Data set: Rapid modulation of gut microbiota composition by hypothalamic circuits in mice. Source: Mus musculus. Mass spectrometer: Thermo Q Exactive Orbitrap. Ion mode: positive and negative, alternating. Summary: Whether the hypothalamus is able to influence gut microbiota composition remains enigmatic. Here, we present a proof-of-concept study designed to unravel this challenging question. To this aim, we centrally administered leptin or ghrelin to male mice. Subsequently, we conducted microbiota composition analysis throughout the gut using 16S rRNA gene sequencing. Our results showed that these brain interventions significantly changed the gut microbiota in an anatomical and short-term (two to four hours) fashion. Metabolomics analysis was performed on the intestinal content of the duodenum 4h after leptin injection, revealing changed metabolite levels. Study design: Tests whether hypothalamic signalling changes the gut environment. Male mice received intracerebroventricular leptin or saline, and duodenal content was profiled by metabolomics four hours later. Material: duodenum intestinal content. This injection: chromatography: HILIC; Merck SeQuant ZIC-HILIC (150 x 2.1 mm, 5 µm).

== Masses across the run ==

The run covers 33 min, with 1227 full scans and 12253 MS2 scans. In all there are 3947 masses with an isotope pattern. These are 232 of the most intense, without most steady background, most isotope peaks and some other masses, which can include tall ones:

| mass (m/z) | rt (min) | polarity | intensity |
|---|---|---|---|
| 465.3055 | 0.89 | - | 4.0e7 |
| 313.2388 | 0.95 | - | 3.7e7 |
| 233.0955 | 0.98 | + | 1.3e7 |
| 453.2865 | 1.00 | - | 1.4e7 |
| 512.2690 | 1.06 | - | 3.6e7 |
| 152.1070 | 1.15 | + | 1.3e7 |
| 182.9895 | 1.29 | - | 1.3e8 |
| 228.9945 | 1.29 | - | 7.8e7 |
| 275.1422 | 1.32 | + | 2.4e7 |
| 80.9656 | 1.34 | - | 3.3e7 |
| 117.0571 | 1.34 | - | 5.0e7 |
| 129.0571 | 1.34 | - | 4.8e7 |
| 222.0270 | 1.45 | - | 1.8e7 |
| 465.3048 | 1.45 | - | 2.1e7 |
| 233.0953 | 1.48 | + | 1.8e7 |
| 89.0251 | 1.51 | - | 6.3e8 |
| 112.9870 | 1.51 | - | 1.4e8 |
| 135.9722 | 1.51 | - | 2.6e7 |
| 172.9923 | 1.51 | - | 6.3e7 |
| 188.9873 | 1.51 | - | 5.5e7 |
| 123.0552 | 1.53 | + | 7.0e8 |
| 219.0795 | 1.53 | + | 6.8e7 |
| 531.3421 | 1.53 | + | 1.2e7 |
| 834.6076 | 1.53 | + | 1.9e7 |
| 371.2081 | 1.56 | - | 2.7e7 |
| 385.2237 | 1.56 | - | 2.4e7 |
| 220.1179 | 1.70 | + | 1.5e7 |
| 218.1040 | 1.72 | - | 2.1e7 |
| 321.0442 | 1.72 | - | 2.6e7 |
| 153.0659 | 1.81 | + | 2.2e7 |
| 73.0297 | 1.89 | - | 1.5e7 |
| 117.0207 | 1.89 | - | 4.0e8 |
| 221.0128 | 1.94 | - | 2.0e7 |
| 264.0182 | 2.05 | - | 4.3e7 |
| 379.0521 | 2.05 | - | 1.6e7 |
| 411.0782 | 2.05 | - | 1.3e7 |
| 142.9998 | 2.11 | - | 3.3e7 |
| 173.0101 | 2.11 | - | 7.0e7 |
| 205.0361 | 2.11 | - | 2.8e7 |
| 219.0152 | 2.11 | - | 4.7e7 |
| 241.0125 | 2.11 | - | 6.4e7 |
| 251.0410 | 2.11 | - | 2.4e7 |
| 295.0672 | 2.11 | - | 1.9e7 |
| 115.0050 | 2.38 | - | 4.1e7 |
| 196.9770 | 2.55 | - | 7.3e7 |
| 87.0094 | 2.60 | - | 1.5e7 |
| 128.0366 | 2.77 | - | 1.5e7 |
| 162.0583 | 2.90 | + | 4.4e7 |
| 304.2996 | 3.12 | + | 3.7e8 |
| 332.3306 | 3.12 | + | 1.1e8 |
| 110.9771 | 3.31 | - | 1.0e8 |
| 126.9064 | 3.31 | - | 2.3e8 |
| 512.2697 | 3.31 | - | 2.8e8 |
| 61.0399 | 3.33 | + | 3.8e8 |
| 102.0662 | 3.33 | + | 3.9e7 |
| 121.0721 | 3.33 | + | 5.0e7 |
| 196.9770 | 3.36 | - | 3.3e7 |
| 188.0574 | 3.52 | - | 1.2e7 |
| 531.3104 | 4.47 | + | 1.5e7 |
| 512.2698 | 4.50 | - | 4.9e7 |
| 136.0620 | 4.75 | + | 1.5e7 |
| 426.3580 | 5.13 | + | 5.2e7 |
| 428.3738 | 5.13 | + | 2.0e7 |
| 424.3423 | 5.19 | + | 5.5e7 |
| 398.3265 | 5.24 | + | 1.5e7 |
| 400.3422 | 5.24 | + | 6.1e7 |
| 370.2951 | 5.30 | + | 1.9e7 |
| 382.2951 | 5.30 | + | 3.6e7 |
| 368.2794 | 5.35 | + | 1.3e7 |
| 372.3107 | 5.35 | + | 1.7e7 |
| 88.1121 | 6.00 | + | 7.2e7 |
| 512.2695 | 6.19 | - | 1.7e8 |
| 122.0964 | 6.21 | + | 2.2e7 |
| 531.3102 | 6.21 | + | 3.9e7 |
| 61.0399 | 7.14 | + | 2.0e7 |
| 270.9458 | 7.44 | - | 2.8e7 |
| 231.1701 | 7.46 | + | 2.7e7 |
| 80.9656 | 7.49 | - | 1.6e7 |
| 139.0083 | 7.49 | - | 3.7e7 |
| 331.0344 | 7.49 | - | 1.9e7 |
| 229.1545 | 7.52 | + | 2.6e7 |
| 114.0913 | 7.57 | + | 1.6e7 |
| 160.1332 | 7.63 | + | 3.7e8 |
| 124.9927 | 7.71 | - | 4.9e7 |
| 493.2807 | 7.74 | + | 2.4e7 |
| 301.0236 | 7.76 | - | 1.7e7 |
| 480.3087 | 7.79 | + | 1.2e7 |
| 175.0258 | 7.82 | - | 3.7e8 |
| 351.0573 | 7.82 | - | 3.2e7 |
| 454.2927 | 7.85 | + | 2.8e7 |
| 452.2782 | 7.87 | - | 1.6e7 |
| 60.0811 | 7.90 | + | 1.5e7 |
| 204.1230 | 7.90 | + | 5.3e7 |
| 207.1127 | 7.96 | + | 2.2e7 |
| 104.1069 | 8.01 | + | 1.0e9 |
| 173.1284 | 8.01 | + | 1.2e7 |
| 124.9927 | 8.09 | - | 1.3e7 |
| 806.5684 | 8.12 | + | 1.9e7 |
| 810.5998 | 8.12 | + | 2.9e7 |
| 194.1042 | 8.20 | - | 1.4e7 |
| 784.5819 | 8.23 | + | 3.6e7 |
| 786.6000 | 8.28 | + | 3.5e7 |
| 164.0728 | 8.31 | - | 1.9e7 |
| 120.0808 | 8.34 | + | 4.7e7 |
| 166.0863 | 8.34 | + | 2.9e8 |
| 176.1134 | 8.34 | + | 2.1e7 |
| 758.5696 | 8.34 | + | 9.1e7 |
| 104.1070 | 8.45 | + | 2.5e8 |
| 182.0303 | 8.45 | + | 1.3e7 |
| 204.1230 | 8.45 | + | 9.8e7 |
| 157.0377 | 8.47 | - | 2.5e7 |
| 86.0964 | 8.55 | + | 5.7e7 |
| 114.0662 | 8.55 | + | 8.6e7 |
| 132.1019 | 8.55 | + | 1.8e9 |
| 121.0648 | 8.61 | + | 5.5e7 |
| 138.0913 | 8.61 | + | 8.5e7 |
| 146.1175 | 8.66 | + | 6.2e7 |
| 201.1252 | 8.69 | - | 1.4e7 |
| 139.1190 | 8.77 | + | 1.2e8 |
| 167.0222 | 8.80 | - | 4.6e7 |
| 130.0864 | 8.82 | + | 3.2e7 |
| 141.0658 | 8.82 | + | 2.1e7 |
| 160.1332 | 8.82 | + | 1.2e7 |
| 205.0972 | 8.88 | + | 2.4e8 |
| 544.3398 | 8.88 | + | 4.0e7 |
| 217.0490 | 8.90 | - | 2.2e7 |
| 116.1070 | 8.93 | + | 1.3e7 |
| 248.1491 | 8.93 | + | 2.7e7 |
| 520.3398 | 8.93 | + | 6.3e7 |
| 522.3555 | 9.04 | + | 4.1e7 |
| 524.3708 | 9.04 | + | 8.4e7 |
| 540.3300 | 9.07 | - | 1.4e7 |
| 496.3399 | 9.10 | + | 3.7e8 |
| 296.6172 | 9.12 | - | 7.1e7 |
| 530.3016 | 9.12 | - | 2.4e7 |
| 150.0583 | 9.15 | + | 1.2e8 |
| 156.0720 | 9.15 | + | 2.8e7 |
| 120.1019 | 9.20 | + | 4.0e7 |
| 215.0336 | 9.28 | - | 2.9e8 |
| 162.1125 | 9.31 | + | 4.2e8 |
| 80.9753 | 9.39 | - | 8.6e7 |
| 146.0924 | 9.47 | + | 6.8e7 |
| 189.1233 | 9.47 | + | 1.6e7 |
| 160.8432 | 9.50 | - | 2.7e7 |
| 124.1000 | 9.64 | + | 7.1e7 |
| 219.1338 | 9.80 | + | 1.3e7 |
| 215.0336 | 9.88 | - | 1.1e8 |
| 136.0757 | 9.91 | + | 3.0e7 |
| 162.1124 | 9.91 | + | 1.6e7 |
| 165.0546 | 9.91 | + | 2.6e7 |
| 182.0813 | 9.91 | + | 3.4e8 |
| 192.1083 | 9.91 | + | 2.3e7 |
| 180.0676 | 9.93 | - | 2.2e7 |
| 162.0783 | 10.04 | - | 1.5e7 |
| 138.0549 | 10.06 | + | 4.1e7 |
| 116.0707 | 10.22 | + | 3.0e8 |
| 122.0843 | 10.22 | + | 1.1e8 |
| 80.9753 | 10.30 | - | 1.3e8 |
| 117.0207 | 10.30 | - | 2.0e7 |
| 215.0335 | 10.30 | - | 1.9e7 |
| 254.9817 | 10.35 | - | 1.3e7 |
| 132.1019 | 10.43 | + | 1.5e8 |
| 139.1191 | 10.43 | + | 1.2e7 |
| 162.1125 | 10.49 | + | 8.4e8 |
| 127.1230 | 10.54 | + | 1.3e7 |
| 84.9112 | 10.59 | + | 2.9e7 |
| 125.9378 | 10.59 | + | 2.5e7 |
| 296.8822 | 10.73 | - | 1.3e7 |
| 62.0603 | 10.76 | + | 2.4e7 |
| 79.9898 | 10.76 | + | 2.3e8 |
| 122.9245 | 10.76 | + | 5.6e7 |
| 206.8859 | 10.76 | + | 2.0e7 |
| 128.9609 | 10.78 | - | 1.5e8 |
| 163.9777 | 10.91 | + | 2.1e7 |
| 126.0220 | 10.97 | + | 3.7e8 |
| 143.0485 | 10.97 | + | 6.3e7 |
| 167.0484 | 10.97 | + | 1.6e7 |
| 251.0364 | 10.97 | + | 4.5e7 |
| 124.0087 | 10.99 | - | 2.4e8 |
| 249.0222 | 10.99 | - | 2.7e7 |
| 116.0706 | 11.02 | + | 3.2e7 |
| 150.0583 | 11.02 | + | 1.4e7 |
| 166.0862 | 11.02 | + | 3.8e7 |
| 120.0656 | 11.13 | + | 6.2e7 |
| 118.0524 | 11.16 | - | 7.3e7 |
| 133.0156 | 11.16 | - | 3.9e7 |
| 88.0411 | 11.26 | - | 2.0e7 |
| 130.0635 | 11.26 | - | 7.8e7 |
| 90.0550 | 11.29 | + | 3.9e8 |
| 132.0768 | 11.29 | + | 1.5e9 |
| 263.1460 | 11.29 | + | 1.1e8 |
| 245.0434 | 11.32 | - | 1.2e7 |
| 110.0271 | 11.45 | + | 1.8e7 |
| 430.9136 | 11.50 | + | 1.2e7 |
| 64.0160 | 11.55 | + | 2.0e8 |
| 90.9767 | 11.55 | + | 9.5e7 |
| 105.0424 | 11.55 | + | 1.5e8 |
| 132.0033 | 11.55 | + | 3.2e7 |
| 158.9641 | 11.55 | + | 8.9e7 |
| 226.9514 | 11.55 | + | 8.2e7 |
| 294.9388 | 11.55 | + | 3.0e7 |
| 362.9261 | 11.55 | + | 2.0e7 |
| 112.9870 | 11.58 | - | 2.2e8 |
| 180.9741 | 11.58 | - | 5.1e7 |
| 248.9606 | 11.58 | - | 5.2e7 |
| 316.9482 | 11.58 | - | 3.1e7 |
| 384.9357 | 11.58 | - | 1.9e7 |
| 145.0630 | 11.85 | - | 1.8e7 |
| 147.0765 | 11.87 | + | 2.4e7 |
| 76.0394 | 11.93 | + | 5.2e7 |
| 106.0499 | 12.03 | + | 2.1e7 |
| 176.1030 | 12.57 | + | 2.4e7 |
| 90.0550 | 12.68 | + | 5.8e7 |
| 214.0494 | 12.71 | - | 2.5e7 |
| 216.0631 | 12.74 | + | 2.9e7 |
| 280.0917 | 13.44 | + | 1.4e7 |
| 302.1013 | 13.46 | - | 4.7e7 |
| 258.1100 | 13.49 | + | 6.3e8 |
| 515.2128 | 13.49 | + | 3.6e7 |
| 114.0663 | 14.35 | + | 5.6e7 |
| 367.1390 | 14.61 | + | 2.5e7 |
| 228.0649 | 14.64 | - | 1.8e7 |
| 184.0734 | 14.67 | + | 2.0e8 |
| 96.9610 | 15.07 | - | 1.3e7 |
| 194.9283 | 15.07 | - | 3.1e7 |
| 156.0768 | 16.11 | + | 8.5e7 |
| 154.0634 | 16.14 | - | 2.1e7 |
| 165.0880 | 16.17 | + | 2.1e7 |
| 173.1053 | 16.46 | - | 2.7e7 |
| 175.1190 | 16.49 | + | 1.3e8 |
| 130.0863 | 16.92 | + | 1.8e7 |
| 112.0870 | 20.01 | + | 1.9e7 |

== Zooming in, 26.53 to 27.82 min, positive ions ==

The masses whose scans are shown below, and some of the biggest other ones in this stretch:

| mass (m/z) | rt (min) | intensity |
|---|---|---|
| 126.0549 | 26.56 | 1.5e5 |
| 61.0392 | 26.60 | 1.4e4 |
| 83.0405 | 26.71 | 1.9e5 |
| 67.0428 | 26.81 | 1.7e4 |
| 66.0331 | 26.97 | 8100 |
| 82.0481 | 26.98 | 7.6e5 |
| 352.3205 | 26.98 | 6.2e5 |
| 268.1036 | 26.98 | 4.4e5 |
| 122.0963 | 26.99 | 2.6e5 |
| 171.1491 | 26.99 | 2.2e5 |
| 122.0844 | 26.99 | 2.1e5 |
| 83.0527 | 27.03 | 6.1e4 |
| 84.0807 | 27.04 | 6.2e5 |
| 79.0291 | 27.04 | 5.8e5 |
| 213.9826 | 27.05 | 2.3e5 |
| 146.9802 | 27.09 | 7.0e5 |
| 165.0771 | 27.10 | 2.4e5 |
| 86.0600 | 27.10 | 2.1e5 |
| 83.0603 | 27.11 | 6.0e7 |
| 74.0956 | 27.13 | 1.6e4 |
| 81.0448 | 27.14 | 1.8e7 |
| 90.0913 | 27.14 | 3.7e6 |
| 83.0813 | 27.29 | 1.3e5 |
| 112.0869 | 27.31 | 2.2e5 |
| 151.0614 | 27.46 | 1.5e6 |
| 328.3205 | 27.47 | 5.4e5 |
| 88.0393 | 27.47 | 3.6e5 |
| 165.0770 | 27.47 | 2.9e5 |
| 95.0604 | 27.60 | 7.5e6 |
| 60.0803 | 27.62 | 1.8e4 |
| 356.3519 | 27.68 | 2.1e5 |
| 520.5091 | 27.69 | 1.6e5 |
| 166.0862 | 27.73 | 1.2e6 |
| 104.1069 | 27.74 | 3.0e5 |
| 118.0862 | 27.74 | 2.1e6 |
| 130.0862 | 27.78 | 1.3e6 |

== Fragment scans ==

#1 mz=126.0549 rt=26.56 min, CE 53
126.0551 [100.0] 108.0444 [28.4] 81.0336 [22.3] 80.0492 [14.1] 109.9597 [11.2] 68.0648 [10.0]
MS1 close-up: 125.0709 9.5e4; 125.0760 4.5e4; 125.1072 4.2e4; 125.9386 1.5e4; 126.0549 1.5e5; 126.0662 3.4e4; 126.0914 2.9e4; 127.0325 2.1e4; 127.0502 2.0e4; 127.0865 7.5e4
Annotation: Likely formula C6H7NO2 ([M+H]+, ion C6H8NO2+).
Peak assignments:
  126.0551 C6H8NO2+ precursor
  108.0444 C6H6NO+ (loss of H2O)
  81.0336 C5H5O+ (loss of CH3NO)
  80.0492 C5H6N+ (loss of CH2O2)

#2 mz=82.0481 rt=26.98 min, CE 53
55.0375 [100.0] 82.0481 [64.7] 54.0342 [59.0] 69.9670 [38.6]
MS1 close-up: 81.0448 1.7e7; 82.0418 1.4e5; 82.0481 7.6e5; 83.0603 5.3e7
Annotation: Ion formula C4H5N2+; adduct and structure open. What was isolated is the M+1 isotope of that ion.

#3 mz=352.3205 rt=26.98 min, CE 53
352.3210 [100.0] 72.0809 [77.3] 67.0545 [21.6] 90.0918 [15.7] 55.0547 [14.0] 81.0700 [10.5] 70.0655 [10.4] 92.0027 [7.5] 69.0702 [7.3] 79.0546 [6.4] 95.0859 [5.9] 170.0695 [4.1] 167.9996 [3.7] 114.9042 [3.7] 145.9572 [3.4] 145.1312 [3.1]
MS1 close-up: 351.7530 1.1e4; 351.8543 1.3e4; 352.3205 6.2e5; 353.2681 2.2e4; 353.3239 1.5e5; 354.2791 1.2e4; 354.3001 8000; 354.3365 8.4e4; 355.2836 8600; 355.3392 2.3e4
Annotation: [M+H]+ of C22H41NO2; a weak lead is 2-(dimethylamino)ethyl (9Z,12Z)-octadeca-9,12-dienoate, CCCCCC=CCC=CCCCCCCCC(=O)OCCN(C)C or something close to it. Class: Fatty Acyls.
Peak assignments:
  352.3210 C22H42NO2+ precursor
  95.0859 C7H11+
  90.0918 C4H12NO+
  81.0700 C6H9+
  79.0546 C6H7+
  72.0809 C4H10N+
  70.0655 C4H8N+
  69.0702 C5H9+
  67.0545 C5H7+
  55.0547 C4H7+

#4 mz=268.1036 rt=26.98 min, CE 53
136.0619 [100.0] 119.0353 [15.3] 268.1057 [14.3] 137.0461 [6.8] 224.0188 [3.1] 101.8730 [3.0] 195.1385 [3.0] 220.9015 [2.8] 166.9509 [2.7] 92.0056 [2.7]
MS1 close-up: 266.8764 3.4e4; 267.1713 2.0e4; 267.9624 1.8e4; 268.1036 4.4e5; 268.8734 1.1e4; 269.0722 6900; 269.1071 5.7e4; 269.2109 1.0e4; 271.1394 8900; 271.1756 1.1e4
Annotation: Likely Adenosine, Nc1ncnc2c1ncn2C1OC(CO)C(O)C1O (C10H13N5O4, [M+H]+).
Peak assignments:
  268.1057 C10H14N5O4+ precursor
  137.0461 C5H5N4O+ (loss of C5H9NO3)
  136.0619 C5H6N5+ protonated adenine
  119.0353 C5H3N4+ (loss of C5H11NO4)
Possible structures for C10H13N5O4 [M+H]+ (probability):
  0.84 Adenosine, Nc1ncnc2c1ncn2C1OC(CO)C(O)C1O
  0.16 not listed

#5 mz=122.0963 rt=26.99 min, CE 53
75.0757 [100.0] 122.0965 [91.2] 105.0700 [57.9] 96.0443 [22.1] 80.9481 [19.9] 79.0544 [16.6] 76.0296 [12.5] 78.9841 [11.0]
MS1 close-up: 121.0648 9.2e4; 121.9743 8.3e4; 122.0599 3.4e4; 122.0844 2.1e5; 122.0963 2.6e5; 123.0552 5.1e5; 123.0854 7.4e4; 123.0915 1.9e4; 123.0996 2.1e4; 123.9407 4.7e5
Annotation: Ion formula C8H12N+; adduct and structure open. The spectrum may be mixed.

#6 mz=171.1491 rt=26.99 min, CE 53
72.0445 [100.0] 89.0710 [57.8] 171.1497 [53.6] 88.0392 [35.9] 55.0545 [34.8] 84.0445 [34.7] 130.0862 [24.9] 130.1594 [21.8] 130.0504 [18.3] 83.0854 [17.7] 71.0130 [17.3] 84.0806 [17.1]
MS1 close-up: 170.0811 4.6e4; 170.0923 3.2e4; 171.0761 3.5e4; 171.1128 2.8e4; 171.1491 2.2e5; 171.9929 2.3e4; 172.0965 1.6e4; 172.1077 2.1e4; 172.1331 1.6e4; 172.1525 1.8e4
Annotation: [M+H]+ of C9H18N2O; best candidate, uncertain: 3-Cyclohexyl-1,1-dimethylurea, CN(C)C(=O)NC1CCCCC1.
Peak assignments:
  171.1497 C9H19N2O+ precursor
  89.0710 C3H9N2O+ (loss of C6H10)
  84.0806 C5H10N+ (loss of C4H9NO)
  84.0445 C4H6NO+ (loss of C5H13N)
  83.0854 C6H11+ (loss of C3H8N2O)
  72.0445 C3H6NO+ (loss of C6H13N)
  55.0545 C4H7+ (loss of C5H12N2O)
Possible structures for C9H18N2O [M+H]+ (probability):
  0.61 3-Cyclohexyl-1,1-dimethylurea, CN(C)C(=O)NC1CCCCC1
  0.10 N,N,4,4,6-pentamethyl-5,6-dihydro-1,3-oxazin-2-amine, CC1CC(C)(C)N=C(N(C)C)O1
  0.29 not listed

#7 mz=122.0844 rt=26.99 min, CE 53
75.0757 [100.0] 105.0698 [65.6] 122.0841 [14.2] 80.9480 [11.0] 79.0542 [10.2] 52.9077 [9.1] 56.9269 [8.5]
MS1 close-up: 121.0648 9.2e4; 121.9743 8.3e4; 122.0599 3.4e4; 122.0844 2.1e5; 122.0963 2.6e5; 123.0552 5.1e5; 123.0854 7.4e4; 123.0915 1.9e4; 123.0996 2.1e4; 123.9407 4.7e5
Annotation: Fragments with one fitting formula: 79.0542 C6H7+. The spectrum may be mixed.

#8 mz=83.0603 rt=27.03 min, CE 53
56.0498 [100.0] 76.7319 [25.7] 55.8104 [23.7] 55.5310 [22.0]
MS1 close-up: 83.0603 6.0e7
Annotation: Likely formula C4H6N2 ([M+H]+, ion C4H7N2+). A better scan would help confirm this.
Peak assignments:
  56.0498 C3H6N+ (loss of HCN)
Possible structures for C4H6N2 [M+H]+ (probability):
  0.33 Fomepizole, Cc1cn[nH]c1
  0.07 1-Methylimidazole, Cn1ccnc1
  0.60 not listed

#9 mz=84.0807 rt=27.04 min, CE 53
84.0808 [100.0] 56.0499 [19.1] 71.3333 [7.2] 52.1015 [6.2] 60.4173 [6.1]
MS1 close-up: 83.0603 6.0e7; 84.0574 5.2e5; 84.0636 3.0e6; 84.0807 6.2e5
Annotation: Ion formula C5H10N+; adduct and structure open. A better scan would help confirm this. The spectrum may be mixed.

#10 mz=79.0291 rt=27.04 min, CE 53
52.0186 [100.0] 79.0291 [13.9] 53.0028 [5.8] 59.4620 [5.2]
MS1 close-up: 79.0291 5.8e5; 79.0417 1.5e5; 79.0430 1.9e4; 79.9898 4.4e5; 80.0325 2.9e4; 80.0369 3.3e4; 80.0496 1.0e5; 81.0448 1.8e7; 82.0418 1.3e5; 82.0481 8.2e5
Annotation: Likely formula C4H2N2 ([M+H]+, ion C4H3N2+).
Peak assignments:
  79.0291 C4H3N2+ precursor
  52.0186 C3H2N+ (loss of HCN)

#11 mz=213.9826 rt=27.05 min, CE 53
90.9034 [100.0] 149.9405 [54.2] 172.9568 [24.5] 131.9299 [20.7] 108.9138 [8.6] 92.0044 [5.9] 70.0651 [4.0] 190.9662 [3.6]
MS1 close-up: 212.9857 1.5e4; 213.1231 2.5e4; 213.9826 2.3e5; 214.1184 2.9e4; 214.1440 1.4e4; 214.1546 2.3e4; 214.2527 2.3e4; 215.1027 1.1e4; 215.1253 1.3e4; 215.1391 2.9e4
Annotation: Likely inorganic or metal-containing ion.

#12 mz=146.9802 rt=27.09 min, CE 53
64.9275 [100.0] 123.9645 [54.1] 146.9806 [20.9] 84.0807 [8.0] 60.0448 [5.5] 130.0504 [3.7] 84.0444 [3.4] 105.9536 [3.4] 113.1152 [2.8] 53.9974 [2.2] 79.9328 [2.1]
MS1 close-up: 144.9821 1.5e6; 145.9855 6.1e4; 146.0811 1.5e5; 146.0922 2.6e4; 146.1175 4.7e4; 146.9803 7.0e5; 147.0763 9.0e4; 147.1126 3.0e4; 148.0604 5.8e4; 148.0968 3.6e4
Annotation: Likely inorganic or metal-containing ion.

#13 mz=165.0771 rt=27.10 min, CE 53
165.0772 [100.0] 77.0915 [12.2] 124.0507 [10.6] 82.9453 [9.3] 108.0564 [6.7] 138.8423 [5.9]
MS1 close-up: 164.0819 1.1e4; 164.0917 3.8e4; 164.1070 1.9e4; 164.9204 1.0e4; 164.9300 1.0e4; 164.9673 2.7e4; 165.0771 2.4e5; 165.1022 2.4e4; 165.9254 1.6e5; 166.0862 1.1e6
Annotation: Ion formula C7H9N4O+; adduct and structure open. A better scan would help confirm this.

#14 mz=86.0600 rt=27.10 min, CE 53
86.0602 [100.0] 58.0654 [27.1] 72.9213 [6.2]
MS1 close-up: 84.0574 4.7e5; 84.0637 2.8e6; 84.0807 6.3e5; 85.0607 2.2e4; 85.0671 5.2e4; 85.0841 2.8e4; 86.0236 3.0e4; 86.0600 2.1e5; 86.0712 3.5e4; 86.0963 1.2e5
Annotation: Ion formula C4H8NO+; adduct and structure open. A better scan would help confirm this.
Peak assignments:
  86.0602 C4H8NO+ precursor
  58.0654 C3H8N+ (loss of CO)
Possible structures for C4H7NO [M+H]+ (probability):
  0.11 1,3-dimethylaziridin-2-one, CC1C(=O)N1C
  0.04 3-ethylaziridin-2-one, CCC1NC1=O
  0.85 not listed

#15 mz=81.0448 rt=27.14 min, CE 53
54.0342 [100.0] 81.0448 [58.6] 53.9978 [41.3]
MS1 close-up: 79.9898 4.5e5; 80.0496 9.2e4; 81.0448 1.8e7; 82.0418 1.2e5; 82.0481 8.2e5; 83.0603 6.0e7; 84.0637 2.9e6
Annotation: Likely formula C4H4N2 ([M+H]+, ion C4H5N2+).
Peak assignments:
  81.0448 C4H5N2+ precursor
  54.0342 C3H4N+ (loss of HCN)

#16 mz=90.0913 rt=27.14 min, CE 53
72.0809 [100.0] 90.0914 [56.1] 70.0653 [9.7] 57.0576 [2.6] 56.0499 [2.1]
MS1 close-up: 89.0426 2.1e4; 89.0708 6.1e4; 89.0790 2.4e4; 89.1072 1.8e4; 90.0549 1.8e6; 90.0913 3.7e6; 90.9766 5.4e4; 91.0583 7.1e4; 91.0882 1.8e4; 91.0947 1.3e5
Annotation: Likely Dimethylethanolamine, CN(C)CCO (C4H11NO, [M+H]+). Class: Organonitrogen compounds.
Peak assignments:
  90.0914 C4H12NO+ precursor
  72.0809 C4H10N+ (loss of H2O)
Possible structures for C4H11NO [M+H]+ (probability):
  0.77 Dimethylethanolamine, CN(C)CCO
  0.23 not listed

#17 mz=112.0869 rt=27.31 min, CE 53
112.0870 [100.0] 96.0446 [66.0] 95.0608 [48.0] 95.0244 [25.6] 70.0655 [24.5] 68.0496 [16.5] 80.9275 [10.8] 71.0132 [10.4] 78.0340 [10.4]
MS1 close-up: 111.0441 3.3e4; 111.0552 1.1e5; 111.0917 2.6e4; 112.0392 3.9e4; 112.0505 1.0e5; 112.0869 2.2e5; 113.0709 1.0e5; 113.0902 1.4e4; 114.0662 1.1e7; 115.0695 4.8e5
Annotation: Likely formula C5H9N3 ([M+H]+, ion C5H10N3+).

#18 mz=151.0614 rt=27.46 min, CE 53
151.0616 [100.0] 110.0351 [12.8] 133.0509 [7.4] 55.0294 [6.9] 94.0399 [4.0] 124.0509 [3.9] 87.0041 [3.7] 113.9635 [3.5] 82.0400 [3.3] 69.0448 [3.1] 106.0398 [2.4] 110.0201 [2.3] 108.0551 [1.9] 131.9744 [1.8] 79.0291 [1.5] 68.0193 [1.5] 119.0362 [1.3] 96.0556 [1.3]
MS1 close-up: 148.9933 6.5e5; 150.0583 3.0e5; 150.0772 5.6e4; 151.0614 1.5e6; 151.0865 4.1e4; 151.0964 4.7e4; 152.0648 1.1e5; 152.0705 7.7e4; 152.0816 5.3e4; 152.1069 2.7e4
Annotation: Ion formula C6H7N4O+; adduct and structure open.
Peak assignments:
  151.0616 C6H7N4O+ precursor
  133.0509 C6H5N4+ (loss of H2O)
  124.0509 C5H6N3O+ (loss of HCN)
  119.0362 C5H3N4+ (loss of CH4O)
  110.0351 C4H4N3O+ (loss of C2H3N)
  108.0551 C5H6N3+ (loss of HNCO)
  106.0398 C5H4N3+ (loss of CH3NO)
  96.0556 C4H6N3+ (loss of C2HNO)
  94.0399 C4H4N3+ (loss of C2H3NO)
  82.0400 C3H4N3+ (loss of C3H3NO)
  79.0291 C4H3N2+ (loss of C2H4N2O)
  69.0448 C3H5N2+ (loss of C3H2N2O)
  55.0294 C2H3N2+ (loss of C4H4N2O)

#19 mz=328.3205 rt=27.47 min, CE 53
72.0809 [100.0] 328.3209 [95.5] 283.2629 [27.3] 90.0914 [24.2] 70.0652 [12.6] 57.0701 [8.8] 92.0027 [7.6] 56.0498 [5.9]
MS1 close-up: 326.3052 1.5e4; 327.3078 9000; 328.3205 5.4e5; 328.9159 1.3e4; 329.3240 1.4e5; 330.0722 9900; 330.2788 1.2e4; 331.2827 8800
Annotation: Likely formula C20H41NO2 ([M+H]+, ion C20H42NO2+). Class: Fatty Acyls.
Peak assignments:
  328.3209 C20H42NO2+ precursor
  283.2629 C18H35O2+ (loss of C2H7N)
  90.0914 C4H12NO+
  72.0809 C4H10N+
  70.0652 C4H8N+
  57.0701 C4H9+
  56.0498 C3H6N+
Possible structures for C20H41NO2 [M+H]+ (probability):
  0.16 2-(dimethylamino)ethyl hexadecanoate, CCCCCCCCCCCCCCCC(=O)OCCN(C)C
  0.09 1-(dimethylamino)ethyl hexadecanoate, CCCCCCCCCCCCCCCC(=O)OC(C)N(C)C
  0.75 not listed

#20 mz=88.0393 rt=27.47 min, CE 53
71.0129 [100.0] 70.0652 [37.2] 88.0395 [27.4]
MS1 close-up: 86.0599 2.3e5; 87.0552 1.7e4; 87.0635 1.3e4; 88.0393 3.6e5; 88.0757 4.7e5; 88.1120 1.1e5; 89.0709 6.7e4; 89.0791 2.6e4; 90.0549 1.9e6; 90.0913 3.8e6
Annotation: Ion formula C3H6NO2+; adduct and structure open.
Peak assignments:
  88.0395 C3H6NO2+ precursor
  71.0129 C3H3O2+ (loss of NH3)

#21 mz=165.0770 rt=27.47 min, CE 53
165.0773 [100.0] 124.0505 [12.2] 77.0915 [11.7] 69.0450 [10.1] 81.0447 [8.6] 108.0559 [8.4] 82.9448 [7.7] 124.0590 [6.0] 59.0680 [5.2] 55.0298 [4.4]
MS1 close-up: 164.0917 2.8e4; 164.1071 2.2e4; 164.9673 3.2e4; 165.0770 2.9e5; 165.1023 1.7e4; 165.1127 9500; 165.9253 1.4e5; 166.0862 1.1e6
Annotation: Ion formula C7H9N4O+; adduct and structure open.
Peak assignments:
  165.0773 C7H9N4O+ precursor
  124.0505 C5H6N3O+ (loss of C2H3N)
  108.0559 C5H6N3+ (loss of C2H3NO)
  81.0447 C4H5N2+ (loss of C3H4N2O)
  69.0450 C3H5N2+ (loss of C4H4N2O)
  55.0298 C2H3N2+ (loss of C5H6N2O)

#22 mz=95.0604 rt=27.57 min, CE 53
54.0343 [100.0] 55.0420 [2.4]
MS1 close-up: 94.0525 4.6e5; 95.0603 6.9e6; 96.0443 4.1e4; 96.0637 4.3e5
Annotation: Ion formula C5H7N2+; adduct and structure open.
Peak assignments:
  54.0343 C3H4N+ (loss of C2H3N)

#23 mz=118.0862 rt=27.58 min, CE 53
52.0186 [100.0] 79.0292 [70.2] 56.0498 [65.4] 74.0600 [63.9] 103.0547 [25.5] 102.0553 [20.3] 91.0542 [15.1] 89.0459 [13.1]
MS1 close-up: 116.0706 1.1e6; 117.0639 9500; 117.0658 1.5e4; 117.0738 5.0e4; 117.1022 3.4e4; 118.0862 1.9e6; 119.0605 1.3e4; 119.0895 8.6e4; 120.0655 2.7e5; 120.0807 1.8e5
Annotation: Ion formula C5H12NO2+; adduct and structure open.
Peak assignments:
  102.0553 C4H8NO2+ (loss of CH4)
  74.0600 C3H8NO+ (loss of C2H4O)
  56.0498 C3H6N+ (loss of C2H6O2)
  52.0186 C3H2N+

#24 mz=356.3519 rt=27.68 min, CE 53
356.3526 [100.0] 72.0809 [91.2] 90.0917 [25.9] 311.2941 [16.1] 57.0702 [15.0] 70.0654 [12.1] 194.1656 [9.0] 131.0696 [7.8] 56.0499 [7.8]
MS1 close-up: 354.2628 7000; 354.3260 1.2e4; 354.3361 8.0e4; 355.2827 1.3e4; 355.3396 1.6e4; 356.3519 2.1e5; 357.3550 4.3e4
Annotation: Likely formula C22H45NO2 ([M+H]+, ion C22H46NO2+).
Peak assignments:
  356.3526 C22H46NO2+ precursor
  311.2941 C20H39O2+ (loss of C2H7N)
  90.0917 C4H12NO+
  72.0809 C4H10N+
  70.0654 C4H8N+
  57.0702 C4H9+
  56.0499 C3H6N+
Possible structures for C22H45NO2 [M+H]+ (probability):
  0.28 2-(dimethylamino)ethyl octadecanoate, CCCCCCCCCCCCCCCCCC(=O)OCCN(C)C
  0.04 1-(dimethylamino)ethyl octadecanoate, CCCCCCCCCCCCCCCCCC(=O)OC(C)N(C)C
  0.68 not listed

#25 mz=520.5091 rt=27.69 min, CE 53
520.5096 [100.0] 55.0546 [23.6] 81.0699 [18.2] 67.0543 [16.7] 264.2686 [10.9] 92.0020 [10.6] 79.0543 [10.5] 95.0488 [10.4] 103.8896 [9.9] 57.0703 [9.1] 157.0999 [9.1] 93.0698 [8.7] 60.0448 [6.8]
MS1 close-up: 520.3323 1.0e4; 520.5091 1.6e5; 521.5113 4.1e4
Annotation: ceramide; Cer 18:1;O2/16:0; C34H67NO3; [M+H-H2O]+.
Peak assignments:
  520.5096 C34H66NO2+ precursor
  264.2686 C18H34N+
  95.0488 C6H7O+
  93.0698 C7H9+
  81.0699 C6H9+
  79.0543 C6H7+
  67.0543 C5H7+
  60.0448 C2H6NO+
  57.0703 C4H9+
  55.0546 C4H7+

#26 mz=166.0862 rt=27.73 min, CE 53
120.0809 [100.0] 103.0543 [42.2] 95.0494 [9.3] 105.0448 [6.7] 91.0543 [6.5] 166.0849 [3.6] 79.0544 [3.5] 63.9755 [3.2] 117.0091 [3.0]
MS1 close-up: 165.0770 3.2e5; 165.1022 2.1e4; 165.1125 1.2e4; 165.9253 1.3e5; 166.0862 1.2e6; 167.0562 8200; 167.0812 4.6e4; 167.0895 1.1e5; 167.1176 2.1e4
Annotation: [M+H]+, C9H11NO2, NC(Cc1ccccc1)C(=O)O, Phenylalanine [level 2].
Peak assignments:
  166.0849 C9H12NO2+ precursor
  120.0809 C8H10N+ phenylalanine immonium
  103.0543 C8H7+ (loss of CH5NO2)
  95.0494 C6H7O+ (loss of C3H5NO)
  91.0543 C7H7+ benzyl/tropylium
  79.0544 C6H7+ (*c1ccccc1)

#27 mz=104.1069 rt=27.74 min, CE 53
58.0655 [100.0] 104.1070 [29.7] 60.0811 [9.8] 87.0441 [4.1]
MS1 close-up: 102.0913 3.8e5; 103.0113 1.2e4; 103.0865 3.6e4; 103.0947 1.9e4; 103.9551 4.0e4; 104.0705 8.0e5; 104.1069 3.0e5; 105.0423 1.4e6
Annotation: Ion formula C5H14NO+; adduct and structure open.
Peak assignments:
  104.1070 C5H14NO+ precursor
  60.0811 C3H10N+ (loss of C2H4O)
  58.0655 C3H8N+ (loss of C2H6O)

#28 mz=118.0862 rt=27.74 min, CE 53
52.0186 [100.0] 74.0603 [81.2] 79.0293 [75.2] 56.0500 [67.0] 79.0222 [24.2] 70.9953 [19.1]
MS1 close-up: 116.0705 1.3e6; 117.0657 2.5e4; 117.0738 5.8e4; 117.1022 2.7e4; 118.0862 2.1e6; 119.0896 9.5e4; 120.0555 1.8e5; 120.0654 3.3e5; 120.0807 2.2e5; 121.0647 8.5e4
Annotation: Ion formula C5H12NO2+; adduct and structure open.
Peak assignments:
  74.0603 C3H8NO+ (loss of C2H4O)
  56.0500 C3H6N+ (loss of C2H6O2)
  52.0186 C3H2N+

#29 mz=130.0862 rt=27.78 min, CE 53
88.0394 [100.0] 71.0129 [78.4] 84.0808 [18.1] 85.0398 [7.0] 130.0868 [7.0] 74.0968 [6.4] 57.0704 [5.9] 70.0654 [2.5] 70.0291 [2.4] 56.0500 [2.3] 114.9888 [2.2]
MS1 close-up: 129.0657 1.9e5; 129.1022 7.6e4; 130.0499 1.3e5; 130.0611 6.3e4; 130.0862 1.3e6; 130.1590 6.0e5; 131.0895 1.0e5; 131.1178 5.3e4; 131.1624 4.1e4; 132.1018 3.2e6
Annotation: Ion formula C6H12NO2+; adduct and structure open.
Peak assignments:
  130.0868 C6H12NO2+ precursor
  88.0394 C3H6NO2+ (loss of C3H6)
  84.0808 C5H10N+ (loss of CH2O2)
  74.0968 C4H12N+ (loss of C2O2)
  71.0129 C3H3O2+ (loss of C3H9N)
  57.0704 C4H9+ (loss of C2H3NO2)

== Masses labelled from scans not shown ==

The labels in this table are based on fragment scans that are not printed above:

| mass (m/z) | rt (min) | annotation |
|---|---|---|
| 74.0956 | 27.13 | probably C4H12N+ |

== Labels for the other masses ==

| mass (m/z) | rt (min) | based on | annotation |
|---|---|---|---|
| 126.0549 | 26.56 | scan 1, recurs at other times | probably C6H7NO2 [M+H]+ (perhaps background, or a peak's tail) |
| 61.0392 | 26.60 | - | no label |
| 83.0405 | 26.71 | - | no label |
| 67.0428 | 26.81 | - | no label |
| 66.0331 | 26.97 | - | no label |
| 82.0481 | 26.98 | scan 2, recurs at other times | perhaps an isotope peak of C4H5N2+ (perhaps background, or a peak's tail) |
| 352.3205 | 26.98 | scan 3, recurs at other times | tentatively 2-(dimethylamino)ethyl (9Z,12Z)-octadeca-9,12-dienoate or an isomer, C22H41NO2 [M+H]+ (perhaps background, or a peak's tail) |
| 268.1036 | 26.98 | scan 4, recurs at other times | likely Adenosine, C10H13N5O4 [M+H]+ (perhaps background, or a peak's tail) |
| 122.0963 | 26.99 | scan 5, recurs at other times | probably C8H12N+ (the spectrum may be mixed) (perhaps background, or a peak's tail) |
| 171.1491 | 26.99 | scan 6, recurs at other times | tentatively 3-Cyclohexyl-1,1-dimethylurea, C9H18N2O [M+H]+ (perhaps background, or a peak's tail) |
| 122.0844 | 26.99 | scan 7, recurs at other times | no label (perhaps background, or a peak's tail) |
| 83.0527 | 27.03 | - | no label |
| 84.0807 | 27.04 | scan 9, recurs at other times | probably C5H10N+ (the spectrum may be mixed) (perhaps background, or a peak's tail) |
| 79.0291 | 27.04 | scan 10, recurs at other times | probably C4H2N2 [M+H]+ (perhaps background, or a peak's tail) |
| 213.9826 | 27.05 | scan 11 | probably an inorganic or metal-containing ion |
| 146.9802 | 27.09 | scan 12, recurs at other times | probably an inorganic or metal-containing ion (perhaps background, or a peak's tail) |
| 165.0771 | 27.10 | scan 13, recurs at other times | probably C7H9N4O+ (perhaps background, or a peak's tail) |
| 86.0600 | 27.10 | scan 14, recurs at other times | probably C4H8NO+ (perhaps background, or a peak's tail) |
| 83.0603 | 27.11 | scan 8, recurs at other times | probably C4H6N2 [M+H]+ (perhaps background, or a peak's tail) |
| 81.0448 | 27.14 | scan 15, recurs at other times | probably C4H4N2 [M+H]+ (perhaps background, or a peak's tail) |
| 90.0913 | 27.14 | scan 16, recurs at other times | likely Dimethylethanolamine, C4H11NO [M+H]+ (perhaps background, or a peak's tail) |
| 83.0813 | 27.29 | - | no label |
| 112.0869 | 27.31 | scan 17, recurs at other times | probably C5H9N3 [M+H]+ (perhaps background, or a peak's tail) |
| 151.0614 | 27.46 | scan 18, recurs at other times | C6H7N4O+ (perhaps background, or a peak's tail) |
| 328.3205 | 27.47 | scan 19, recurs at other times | probably C20H41NO2 [M+H]+ (perhaps background, or a peak's tail) |
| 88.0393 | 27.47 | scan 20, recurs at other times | C3H6NO2+ (perhaps background, or a peak's tail) |
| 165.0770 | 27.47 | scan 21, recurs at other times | C7H9N4O+ (perhaps background, or a peak's tail) |
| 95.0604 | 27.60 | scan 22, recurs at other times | C5H7N2+ (perhaps background, or a peak's tail) |
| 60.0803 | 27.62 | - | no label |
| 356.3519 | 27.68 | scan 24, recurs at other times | probably C22H45NO2 [M+H]+ (perhaps background, or a peak's tail) |
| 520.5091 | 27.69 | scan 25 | Cer 18:1;O2/16:0, C34H67NO3 [M+H-H2O]+ |
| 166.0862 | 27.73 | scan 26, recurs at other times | putatively Phenylalanine, C9H11NO2 [M+H]+ (perhaps background, or a peak's tail) |
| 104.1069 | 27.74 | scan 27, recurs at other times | C5H14NO+ (perhaps background, or a peak's tail) |
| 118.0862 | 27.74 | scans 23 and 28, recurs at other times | C5H12NO2+ (perhaps background, or a peak's tail) |
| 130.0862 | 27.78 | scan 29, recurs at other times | C6H12NO2+ (perhaps background, or a peak's tail) |